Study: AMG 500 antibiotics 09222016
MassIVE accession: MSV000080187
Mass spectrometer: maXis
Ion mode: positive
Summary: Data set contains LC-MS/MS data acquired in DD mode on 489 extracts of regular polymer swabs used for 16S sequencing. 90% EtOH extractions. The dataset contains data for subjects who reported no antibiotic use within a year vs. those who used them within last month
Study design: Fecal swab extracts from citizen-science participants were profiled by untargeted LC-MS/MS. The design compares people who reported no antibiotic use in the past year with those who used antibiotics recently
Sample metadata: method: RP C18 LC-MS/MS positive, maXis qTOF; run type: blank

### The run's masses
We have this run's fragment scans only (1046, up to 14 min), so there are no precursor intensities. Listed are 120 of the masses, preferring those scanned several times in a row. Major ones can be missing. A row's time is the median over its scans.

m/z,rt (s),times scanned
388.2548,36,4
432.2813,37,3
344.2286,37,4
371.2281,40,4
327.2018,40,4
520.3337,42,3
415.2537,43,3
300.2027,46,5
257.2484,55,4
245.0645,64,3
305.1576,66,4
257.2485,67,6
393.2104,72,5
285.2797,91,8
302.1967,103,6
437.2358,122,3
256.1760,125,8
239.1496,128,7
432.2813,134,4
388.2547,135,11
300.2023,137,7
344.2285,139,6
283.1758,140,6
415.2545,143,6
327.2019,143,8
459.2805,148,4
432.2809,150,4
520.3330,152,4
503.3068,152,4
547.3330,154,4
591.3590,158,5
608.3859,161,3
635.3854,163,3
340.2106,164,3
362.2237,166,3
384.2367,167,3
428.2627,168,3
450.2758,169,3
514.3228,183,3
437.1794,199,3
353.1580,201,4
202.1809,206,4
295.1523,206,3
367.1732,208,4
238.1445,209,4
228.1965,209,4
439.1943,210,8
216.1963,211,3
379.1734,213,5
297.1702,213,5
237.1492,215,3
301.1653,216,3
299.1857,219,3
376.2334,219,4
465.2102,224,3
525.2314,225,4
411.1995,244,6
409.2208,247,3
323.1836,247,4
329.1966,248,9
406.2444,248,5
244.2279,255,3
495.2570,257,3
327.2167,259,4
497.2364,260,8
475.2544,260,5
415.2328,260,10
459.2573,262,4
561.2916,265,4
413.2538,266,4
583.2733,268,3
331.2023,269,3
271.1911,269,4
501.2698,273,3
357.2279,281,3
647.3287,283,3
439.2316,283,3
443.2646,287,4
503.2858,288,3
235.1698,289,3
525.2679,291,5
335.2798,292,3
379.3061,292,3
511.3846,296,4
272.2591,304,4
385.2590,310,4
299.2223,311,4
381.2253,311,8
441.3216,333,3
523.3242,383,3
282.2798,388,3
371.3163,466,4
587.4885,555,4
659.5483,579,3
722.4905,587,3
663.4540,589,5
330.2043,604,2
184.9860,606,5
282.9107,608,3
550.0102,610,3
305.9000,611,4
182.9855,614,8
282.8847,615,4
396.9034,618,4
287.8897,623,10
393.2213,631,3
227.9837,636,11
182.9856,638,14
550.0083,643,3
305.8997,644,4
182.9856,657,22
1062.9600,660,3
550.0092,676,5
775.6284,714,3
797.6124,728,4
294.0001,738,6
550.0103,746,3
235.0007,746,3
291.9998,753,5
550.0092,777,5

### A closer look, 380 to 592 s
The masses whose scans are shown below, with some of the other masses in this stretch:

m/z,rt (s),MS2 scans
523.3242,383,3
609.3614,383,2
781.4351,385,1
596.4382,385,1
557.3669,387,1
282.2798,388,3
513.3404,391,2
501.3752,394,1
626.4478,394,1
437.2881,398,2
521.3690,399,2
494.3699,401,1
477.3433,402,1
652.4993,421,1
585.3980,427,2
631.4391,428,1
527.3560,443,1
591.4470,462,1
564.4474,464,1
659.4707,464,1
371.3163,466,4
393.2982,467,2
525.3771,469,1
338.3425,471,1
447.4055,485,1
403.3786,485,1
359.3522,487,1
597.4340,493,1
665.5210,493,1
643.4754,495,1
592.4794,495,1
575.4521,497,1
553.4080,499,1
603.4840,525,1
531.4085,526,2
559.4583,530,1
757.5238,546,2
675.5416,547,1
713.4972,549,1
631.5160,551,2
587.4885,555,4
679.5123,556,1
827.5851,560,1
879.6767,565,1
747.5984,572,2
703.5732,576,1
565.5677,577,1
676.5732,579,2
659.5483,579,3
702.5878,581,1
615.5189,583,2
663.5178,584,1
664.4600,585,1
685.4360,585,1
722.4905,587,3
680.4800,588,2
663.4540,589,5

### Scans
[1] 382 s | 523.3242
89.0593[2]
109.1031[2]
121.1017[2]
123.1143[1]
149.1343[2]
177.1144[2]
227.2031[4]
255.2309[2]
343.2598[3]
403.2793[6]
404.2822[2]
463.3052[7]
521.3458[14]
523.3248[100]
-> Tentative composition C27H48NaO8+.

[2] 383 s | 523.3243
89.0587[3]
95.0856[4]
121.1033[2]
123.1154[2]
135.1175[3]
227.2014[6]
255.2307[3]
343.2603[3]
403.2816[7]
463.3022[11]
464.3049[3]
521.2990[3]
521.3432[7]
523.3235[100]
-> Tentative composition C27H48NaO8+. Confidence 0.83.
Annotated peaks:
  523.3235: C27H48NaO8+ (precursor)
  463.3022: C25H44NaO6+ (loss of C2H4O2)
  343.2603: C21H36NaO2+
  255.2307: C16H31O2+
  227.2014: C14H27O2+
  135.1175: C10H15+
  95.0856: C7H11+
Structure candidates for C27H48O8 [M+Na]+, most likely first:
  2,3-diacetyloxypropyl 12-acetyloxyoctadecanoate, CCCCCCC(CCCCCCCCCCC(=O)OCC(COC(C)=O)OC(C)=O)OC(C)=O (0.43)
  CCCCCCCC(CCCCCCCCCC(=O)OCC(COC(C)=O)OC(C)=O)OC(C)=O (0.07)
  other (0.50)

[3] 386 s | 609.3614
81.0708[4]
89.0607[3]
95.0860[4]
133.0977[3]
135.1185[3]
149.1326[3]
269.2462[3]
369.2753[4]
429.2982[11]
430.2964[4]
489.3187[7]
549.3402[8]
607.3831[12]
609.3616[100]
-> Precursor loses C2H4O2 to 549.3402, C6H12O6 to 429.2982. Fragments with one fitting formula: 149.1326 C11H17+, 95.0860 C7H11+, 89.0607 C4H9O2+, 81.0708 C6H9+.

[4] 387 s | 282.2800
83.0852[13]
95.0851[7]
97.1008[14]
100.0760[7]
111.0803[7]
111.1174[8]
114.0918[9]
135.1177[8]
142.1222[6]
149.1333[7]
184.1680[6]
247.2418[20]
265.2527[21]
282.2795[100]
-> Tentatively the lipid FA 18:1 amide (C18H35NO, [M+H]+). Confidence 0.56.
Annotated peaks:
  282.2795: C18H36NO+ (precursor)
  265.2527: C18H33O+ (loss of NH3)
  247.2418: C18H31+ (loss of H2O + NH3)
  149.1333: C11H17+
  142.1222: C8H16NO+
  135.1177: C10H15+
  114.0918: C6H12NO+
  111.1174: C8H15+
  111.0803: C7H11O+
  100.0760: C5H10NO+
  97.1008: C7H13+
  95.0851: C7H11+
  83.0852: C6H11+

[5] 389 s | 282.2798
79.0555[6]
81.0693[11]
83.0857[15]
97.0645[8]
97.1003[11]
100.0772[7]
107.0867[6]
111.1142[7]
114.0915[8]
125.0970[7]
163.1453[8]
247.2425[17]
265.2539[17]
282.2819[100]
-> Ranked ion formulas (unconfirmed): C18H36NO+, score 0.74. The first would be C18H35NO as [M+H]+. Assuming C18H36NO+: assigned product ions: 265.2539 C18H33O+, 247.2425 C18H31+, 125.0970 C8H13O+, 114.0915 C6H12NO+, 97.1003 C7H13+, 97.0645 C6H9O+, 83.0857 C6H11+, 81.0693 C6H9+. Precursor loses NH3 to 265.2539, H2O + NH3 to 247.2425.

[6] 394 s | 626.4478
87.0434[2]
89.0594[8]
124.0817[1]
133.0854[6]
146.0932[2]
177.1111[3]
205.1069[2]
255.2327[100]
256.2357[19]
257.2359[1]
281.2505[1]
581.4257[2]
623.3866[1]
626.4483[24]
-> Tentative composition C31H64NO11+. Confidence 0.50.
Annotated peaks:
  626.4483: C31H64NO11+ (precursor)
  255.2327: C16H31O2+
  133.0854: C6H13O3+
  89.0594: C4H9O2+
Structure candidates for C31H60O11 [M+NH4]+, most likely first:
  CCCCCCCCCCCCCC(=O)OCCOCCOCCOCCOCCOCCOCCOCCC(=O)O (in silico) (0.09)
  CCCCCCCCCCCCCC(=O)OCCOCCOCCOCCOCCOCCOCCOCC(=O)OC (in silico) (0.03)
  other (0.88)

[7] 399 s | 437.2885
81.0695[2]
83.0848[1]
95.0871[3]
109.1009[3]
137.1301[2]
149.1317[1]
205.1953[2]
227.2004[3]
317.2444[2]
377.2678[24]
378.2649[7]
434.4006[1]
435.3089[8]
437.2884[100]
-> Tentative composition C25H41O6+. Confidence 0.54.
Annotated peaks:
  437.2884: C25H41O6+ (precursor)
  377.2678: C23H37O4+ (loss of C2H4O2)
  227.2004: C14H27O2+
  205.1953: C15H25+
  149.1317: C11H17+
  109.1009: C8H13+
  83.0848: C6H11+
  81.0695: C6H9+

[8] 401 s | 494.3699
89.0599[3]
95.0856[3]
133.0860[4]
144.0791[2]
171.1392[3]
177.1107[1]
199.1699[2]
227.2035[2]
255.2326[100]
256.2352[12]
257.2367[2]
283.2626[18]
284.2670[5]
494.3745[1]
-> Ranked ion formulas (unconfirmed): C25H52NO8+, score 0.49.

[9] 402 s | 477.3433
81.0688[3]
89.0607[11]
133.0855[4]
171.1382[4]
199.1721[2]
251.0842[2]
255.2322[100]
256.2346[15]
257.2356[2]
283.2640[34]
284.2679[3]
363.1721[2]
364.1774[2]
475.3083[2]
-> Ranked ion formulas (unconfirmed): C25H49O8+, score 0.56; C26H45N4O4+, score 0.09. The first would be C25H48O8 as [M+H]+. Assuming C25H49O8+: fragments: 283.2640 C18H35O2+, 255.2322 C16H31O2+, 89.0607 C4H9O2+.

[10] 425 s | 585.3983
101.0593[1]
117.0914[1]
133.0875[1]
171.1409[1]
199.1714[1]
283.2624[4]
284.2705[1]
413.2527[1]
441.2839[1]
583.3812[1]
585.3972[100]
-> C30H58NaO9+; most likely C30H58O9 as [M+Na]+. No structure assigned. Confidence 0.74.
Annotated peaks:
  585.3972: C30H58NaO9+ (precursor)
  441.2839: C22H42NaO7+
  413.2527: C20H38NaO7+
  283.2624: C18H35O2+
  117.0914: C6H13O2+
  101.0593: C5H9O2+
Structure candidates for C30H58O9 [M+Na]+, most likely first:
  CCCCCCCCCC(=O)OCCOCCOCCOCCOCCOCCOC(=O)CCCCCCC (0.38)
  CCCCCCCCCC(=O)OCCOCCOCCOCCOCCOCCOC(=O)C(CC)CCCC (0.18)
  CCCCCCCCCC(=O)OCC(CO)(COCC(CO)(CO)CO)COC(=O)CCCCCCCCC (0.06)
  other (0.38)

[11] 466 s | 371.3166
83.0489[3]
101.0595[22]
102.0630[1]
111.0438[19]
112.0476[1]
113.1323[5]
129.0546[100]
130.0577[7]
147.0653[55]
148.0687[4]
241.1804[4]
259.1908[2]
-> [M+H]+ of Di(2-ethylhexyl) adipate (C22H42O4); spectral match. CCCCC(CC)COC(=O)CCCCC(=O)OCC(CC)CCCC. (Lipids and lipid-like molecules > Fatty Acyls).
Annotated peaks:
  259.1908: C14H27O4+ from *OC(=O)CCCCC(=O)OCC(CC)CCCC
  241.1804: C14H25O3+ from *C(=O)CCCCC(=O)OCC(CC)CCCC
  147.0653: C6H11O4+
  129.0546: C6H9O3+
  111.0438: C6H7O2+
  101.0595: C5H9O2+

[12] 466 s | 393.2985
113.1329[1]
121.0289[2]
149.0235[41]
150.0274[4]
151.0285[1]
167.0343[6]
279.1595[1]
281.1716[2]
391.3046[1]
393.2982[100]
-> Elutes with scan 11, and together they fit one molecule, C22H42O4, as [M+H]+ there and [M+Na]+ here. The ion is then C22H42NaO4+.

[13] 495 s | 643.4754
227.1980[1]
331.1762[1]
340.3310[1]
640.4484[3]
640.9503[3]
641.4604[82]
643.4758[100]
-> C34H68NaO9+; most likely C34H68O9 as [M+Na]+. No structure assigned.

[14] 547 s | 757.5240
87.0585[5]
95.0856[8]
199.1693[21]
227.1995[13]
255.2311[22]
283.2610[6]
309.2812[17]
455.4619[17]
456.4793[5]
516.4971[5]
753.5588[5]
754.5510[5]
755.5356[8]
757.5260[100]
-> Fragments with one fitting formula: 95.0856 C7H11+.

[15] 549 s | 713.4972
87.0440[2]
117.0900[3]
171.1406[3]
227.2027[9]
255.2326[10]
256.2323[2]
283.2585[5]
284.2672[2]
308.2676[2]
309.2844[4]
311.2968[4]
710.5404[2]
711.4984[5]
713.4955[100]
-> Fragments with one fitting formula: 87.0440 C4H7O2+.

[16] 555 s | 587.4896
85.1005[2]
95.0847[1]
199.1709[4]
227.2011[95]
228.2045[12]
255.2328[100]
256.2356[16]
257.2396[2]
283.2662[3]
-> Tentative composition C34H67O7+. Confidence 0.90.
Annotated peaks:
  255.2328: C16H31O2+
  227.2011: C14H27O2+

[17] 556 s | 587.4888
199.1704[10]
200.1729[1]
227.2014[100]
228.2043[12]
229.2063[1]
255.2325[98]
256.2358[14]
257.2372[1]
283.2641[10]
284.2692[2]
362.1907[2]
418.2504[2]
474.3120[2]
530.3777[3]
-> C34H67O7+; most likely C34H66O7 as [M+H]+. No structure assigned. Confidence 0.90.
Annotated peaks:
  283.2641: C18H35O2+
  255.2325: C16H31O2+
  227.2014: C14H27O2+
  199.1704: C12H23O2+
Structure candidates for C34H66O7 [M+H]+, most likely first:
  CCCCCCCCCCCCCC(=O)OCCOCCOCCOCCOC(=O)CCCCCCCCCCC (in silico) (0.21)
  other (0.79)

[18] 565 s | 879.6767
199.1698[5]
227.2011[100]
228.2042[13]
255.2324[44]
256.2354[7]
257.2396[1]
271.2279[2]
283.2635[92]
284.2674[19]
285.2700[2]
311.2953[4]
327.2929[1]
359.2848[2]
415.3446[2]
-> [M+H]+ of C48H94O13; a weak lead is CCCCCCCCCCCCCCCC(=O)OCCOCCOCCOCCOCCOCCOCCOCCOCCOCCOC(=O)CCCCCCCCCCC or something close to it. Confidence 0.68.
Annotated peaks:
  311.2953: C20H39O2+
  283.2635: C18H35O2+
  255.2324: C16H31O2+
  227.2011: C14H27O2+
  199.1698: C12H23O2+

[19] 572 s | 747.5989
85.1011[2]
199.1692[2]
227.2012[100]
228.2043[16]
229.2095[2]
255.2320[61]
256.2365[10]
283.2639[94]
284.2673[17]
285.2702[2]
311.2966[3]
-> [M+H]+ of C42H82O10; probably CCCCCCCCCCCCCCCC(=O)OCCOCCOCCOCCOCCOCCOCCOC(=O)CCCCCCCCCCC or a near isomer. Confidence 0.72.
Annotated peaks:
  283.2639: C18H35O2+
  255.2320: C16H31O2+
  227.2012: C14H27O2+

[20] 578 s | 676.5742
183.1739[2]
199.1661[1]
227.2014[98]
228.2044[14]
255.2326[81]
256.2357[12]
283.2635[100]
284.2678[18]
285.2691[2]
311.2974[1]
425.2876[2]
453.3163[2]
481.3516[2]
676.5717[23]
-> [M+NH4]+ of C38H74O8; a weak lead is CCCCCCCCCCCCCCCC(=O)OCCOCCOCCOCCOCCOC(=O)CCCCCCCCCCC or something close to it. Confidence 0.52.
Annotated peaks:
  676.5717: C38H78NO8+ (precursor)
  283.2635: C18H35O2+
  255.2326: C16H31O2+
  227.2014: C14H27O2+
Structure candidates for C38H74O8 [M+NH4]+, most likely first:
  CCCCCCCCCCCCCCCC(=O)OCCOCCOCCOCCOCCOC(=O)CCCCCCCCCCC (0.42)
  other (0.58)

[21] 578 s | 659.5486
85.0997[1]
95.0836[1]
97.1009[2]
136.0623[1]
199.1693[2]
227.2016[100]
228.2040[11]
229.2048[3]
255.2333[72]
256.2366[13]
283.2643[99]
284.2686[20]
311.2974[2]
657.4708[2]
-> Appears at about the same time as scan 20, and together they fit one molecule, C38H74O8, as [M+NH4]+ there and [M+H]+ here. That would make the ion C38H75O8+.
Annotated peaks:
  283.2643: C18H35O2+
  255.2333: C16H31O2+
  227.2016: C14H27O2+

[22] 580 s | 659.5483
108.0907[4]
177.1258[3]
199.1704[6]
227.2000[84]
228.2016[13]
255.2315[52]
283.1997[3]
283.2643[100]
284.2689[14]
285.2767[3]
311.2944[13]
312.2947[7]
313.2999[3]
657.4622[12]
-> Appears at about the same time as scan 20, and the two masses fit one molecule, C38H74O8, as [M+NH4]+ there and [M+H]+ here. The ion is then C38H75O8+.
Annotated peaks:
  311.2944: C20H39O2+
  283.2643: C18H35O2+
  255.2315: C16H31O2+
  227.2000: C14H27O2+
  199.1704: C12H23O2+

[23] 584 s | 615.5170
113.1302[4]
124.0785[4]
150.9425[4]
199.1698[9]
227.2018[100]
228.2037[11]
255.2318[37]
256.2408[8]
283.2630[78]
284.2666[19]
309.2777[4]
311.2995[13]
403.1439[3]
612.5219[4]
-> Tentative composition C36H71O7+. Confidence 0.60.
Annotated peaks:
  283.2630: C18H35O2+
  255.2318: C16H31O2+
  227.2018: C14H27O2+
  199.1698: C12H23O2+
Structure candidates for C36H70O7 [M+H]+, most likely first:
  CCCCCCCCCCCCCCCC(=O)OCCOCCOCCOCCOC(=O)CCCCCCCCCCC (0.43)
  other (0.57)

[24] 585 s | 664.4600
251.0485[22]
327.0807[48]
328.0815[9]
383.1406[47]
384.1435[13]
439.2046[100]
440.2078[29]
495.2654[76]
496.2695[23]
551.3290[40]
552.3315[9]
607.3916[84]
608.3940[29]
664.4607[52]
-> Tentative composition C42H64O4P+. What was isolated is the M+1 isotope of that ion. Confidence 0.64.

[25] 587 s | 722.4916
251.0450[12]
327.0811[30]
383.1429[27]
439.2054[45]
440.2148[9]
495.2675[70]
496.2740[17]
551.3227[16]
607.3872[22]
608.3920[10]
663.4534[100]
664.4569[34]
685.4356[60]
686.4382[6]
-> Tentative composition C44H69NO5P+. Confidence 0.58.
Annotated peaks:
  663.4534: C42H64O4P+ (loss of C2H5NO)
  607.3872: C38H56O4P+
  496.2740: C30H41O4P+•
  495.2675: C30H40O4P+
  439.2054: C26H32O4P+

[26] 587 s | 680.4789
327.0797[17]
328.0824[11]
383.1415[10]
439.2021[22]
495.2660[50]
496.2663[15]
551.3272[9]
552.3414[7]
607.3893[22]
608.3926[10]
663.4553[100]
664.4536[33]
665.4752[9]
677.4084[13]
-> [M+NH4]+ of C42H63O4P; probably Tris(2,4-di-tert-butylphenyl)phosphate, CC(C)(C)c1ccc(OP(=O)(Oc2ccc(C(C)(C)C)cc2C(C)(C)C)Oc2ccc(C(C)(C)C)cc2C(C)(C)C)c(C(C)(C)C)c1 or a near isomer. Confidence 0.79. Likely class: Organic phosphoric acids and derivatives.
Annotated peaks:
  663.4553: C42H64O4P+ (loss of NH3)
  607.3893: C38H56O4P+ (loss of C4H11N)
  551.3272: C34H48O4P+
  495.2660: C30H40O4P+
  439.2021: C26H32O4P+
  383.1415: C22H24O4P+
Structure candidates for C42H63O4P [M+NH4]+, most likely first:
  Tris(2,4-di-tert-butylphenyl)phosphate, CC(C)(C)c1ccc(OP(=O)(Oc2ccc(C(C)(C)C)cc2C(C)(C)C)Oc2ccc(C(C)(C)C)cc2C(C)(C)C)c(C(C)(C)C)c1 (0.37)
  other (0.63)

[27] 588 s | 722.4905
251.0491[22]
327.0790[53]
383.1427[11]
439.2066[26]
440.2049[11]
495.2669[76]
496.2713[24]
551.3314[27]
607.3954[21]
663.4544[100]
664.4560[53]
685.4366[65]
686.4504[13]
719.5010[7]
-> Tentative composition C44H69NO5P+. Confidence 0.58.
Annotated peaks:
  686.4504: C44H63O4P+•
  663.4544: C42H64O4P+ (loss of C2H5NO)
  551.3314: C34H48O4P+
  495.2669: C30H40O4P+

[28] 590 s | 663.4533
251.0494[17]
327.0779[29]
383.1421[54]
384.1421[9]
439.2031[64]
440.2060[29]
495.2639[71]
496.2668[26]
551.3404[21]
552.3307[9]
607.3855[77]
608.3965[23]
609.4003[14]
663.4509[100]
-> Elutes with scan 26, and together they fit one molecule, C42H63O4P, as [M+NH4]+ there and [M+H]+ here. Likely Tris(2,4-di-tert-butylphenyl)phosphate, CC(C)(C)c1ccc(OP(=O)(Oc2ccc(C(C)(C)C)cc2C(C)(C)C)Oc2ccc(C(C)(C)C)cc2C(C)(C)C)c(C(C)(C)C)c1 (C42H63O4P, [M+H]+). Confidence 0.77. Likely class: Organic phosphoric acids and derivatives.
Annotated peaks:
  663.4509: C42H64O4P+ (precursor)
  608.3965: C38H57O4P+•
  495.2639: C30H40O4P+
  439.2031: C26H32O4P+
  383.1421: C22H24O4P+
  327.0779: C18H16O4P+
Structure candidates for C42H63O4P [M+H]+, most likely first:
  Tris(2,4-di-tert-butylphenyl)phosphate, CC(C)(C)c1ccc(OP(=O)(Oc2ccc(C(C)(C)C)cc2C(C)(C)C)Oc2ccc(C(C)(C)C)cc2C(C)(C)C)c(C(C)(C)C)c1 (0.77)
  other (0.23)

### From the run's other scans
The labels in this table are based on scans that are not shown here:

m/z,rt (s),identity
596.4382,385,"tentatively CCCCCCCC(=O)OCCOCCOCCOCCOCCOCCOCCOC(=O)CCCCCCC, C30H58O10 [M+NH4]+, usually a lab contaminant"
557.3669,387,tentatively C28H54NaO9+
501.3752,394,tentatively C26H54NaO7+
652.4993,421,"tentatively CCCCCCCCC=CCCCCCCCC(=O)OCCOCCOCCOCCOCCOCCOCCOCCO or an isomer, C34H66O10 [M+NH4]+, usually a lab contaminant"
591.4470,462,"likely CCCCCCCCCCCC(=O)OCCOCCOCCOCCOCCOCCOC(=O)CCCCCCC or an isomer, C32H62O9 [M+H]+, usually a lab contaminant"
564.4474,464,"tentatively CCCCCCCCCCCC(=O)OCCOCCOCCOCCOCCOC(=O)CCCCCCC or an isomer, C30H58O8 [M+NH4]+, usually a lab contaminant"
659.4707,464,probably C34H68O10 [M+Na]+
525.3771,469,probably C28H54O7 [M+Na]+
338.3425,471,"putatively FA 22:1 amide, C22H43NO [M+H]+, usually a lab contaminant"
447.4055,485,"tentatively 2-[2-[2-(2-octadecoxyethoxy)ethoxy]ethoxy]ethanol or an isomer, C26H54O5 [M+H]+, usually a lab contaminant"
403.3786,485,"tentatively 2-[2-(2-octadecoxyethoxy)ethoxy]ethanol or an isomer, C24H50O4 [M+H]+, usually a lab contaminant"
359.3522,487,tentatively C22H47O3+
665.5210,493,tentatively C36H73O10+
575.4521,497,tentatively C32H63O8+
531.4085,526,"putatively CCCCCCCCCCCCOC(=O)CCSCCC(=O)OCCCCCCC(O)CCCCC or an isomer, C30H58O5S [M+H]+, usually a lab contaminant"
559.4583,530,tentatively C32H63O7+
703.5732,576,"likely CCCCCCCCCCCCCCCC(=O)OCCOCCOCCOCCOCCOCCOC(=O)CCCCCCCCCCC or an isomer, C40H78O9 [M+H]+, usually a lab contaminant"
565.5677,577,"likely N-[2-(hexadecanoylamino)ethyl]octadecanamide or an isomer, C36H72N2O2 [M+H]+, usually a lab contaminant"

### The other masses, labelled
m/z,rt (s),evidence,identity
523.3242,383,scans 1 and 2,tentatively C27H48NaO8+
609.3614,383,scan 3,unassigned
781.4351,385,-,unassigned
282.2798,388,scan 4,"tentatively FA 18:1 amide, C18H35NO [M+H]+, usually a lab contaminant"
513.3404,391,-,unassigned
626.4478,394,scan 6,tentatively C31H64NO11+
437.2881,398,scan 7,tentatively C25H41O6+
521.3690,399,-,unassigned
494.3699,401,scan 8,unassigned
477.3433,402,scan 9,unassigned
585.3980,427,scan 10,probably C30H58O9 [M+Na]+
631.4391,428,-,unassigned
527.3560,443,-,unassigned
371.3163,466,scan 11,"putatively Di(2-ethylhexyl) adipate, C22H42O4 [M+H]+, usually a lab contaminant"
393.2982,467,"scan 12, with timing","probably [M+Na]+ of the molecule that gives 371.3163 (putatively Di(2-ethylhexyl) adipate), usually a lab contaminant"
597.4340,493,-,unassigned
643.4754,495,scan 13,probably C34H68O9 [M+Na]+
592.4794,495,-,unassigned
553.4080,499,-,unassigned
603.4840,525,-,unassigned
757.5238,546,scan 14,unassigned
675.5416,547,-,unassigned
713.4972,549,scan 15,unassigned
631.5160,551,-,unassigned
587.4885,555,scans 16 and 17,probably C34H66O7 [M+H]+
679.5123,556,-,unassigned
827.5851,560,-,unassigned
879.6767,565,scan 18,"tentatively CCCCCCCCCCCCCCCC(=O)OCCOCCOCCOCCOCCOCCOCCOCCOCCOCCOC(=O)CCCCCCCCCCC or an isomer, C48H94O13 [M+H]+, usually a lab contaminant"
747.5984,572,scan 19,"likely CCCCCCCCCCCCCCCC(=O)OCCOCCOCCOCCOCCOCCOCCOC(=O)CCCCCCCCCCC or an isomer, C42H82O10 [M+H]+, usually a lab contaminant"
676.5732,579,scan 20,"tentatively CCCCCCCCCCCCCCCC(=O)OCCOCCOCCOCCOCCOC(=O)CCCCCCCCCCC or an isomer, C38H74O8 [M+NH4]+, usually a lab contaminant"
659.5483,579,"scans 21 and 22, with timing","probably [M+H]+ of the molecule that gives 676.5732 (C38H74O8), usually a lab contaminant"
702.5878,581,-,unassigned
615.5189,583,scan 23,tentatively C36H71O7+
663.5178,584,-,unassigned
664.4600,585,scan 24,perhaps an isotope peak of C42H64O4P+
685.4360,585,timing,"probably [M+Na]+ of the molecule that gives 663.4540 (likely Tris(2,4-di-tert-butylphenyl)phosphate), usually a lab contaminant"
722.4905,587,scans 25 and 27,tentatively C44H69NO5P+
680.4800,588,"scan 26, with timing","probably [M+NH4]+ of the molecule that gives 663.4540 (likely Tris(2,4-di-tert-butylphenyl)phosphate), usually a lab contaminant"
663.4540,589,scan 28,"likely Tris(2,4-di-tert-butylphenyl)phosphate, C42H63O4P [M+H]+, usually a lab contaminant"

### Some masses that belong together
- At 466 s, 2 masses probably come from one molecule, putatively Di(2-ethylhexyl) adipate (C22H42O4), usually a lab contaminant: 371.3163 [M+H]+ and 393.2982 [M+Na]+.
- At 579 s, 2 masses probably come from one molecule, tentatively CCCCCCCCCCCCCCCC(=O)OCCOCCOCCOCCOCCOC(=O)CCCCCCCCCCC or an isomer (C38H74O8), usually a lab contaminant: 676.5732 [M+NH4]+ and 659.5483 [M+H]+.
- At 589 s, 3 masses probably come from one molecule, likely Tris(2,4-di-tert-butylphenyl)phosphate (C42H63O4P), usually a lab contaminant: 663.4540 [M+H]+, 685.4360 [M+Na]+ and 680.4800 [M+NH4]+.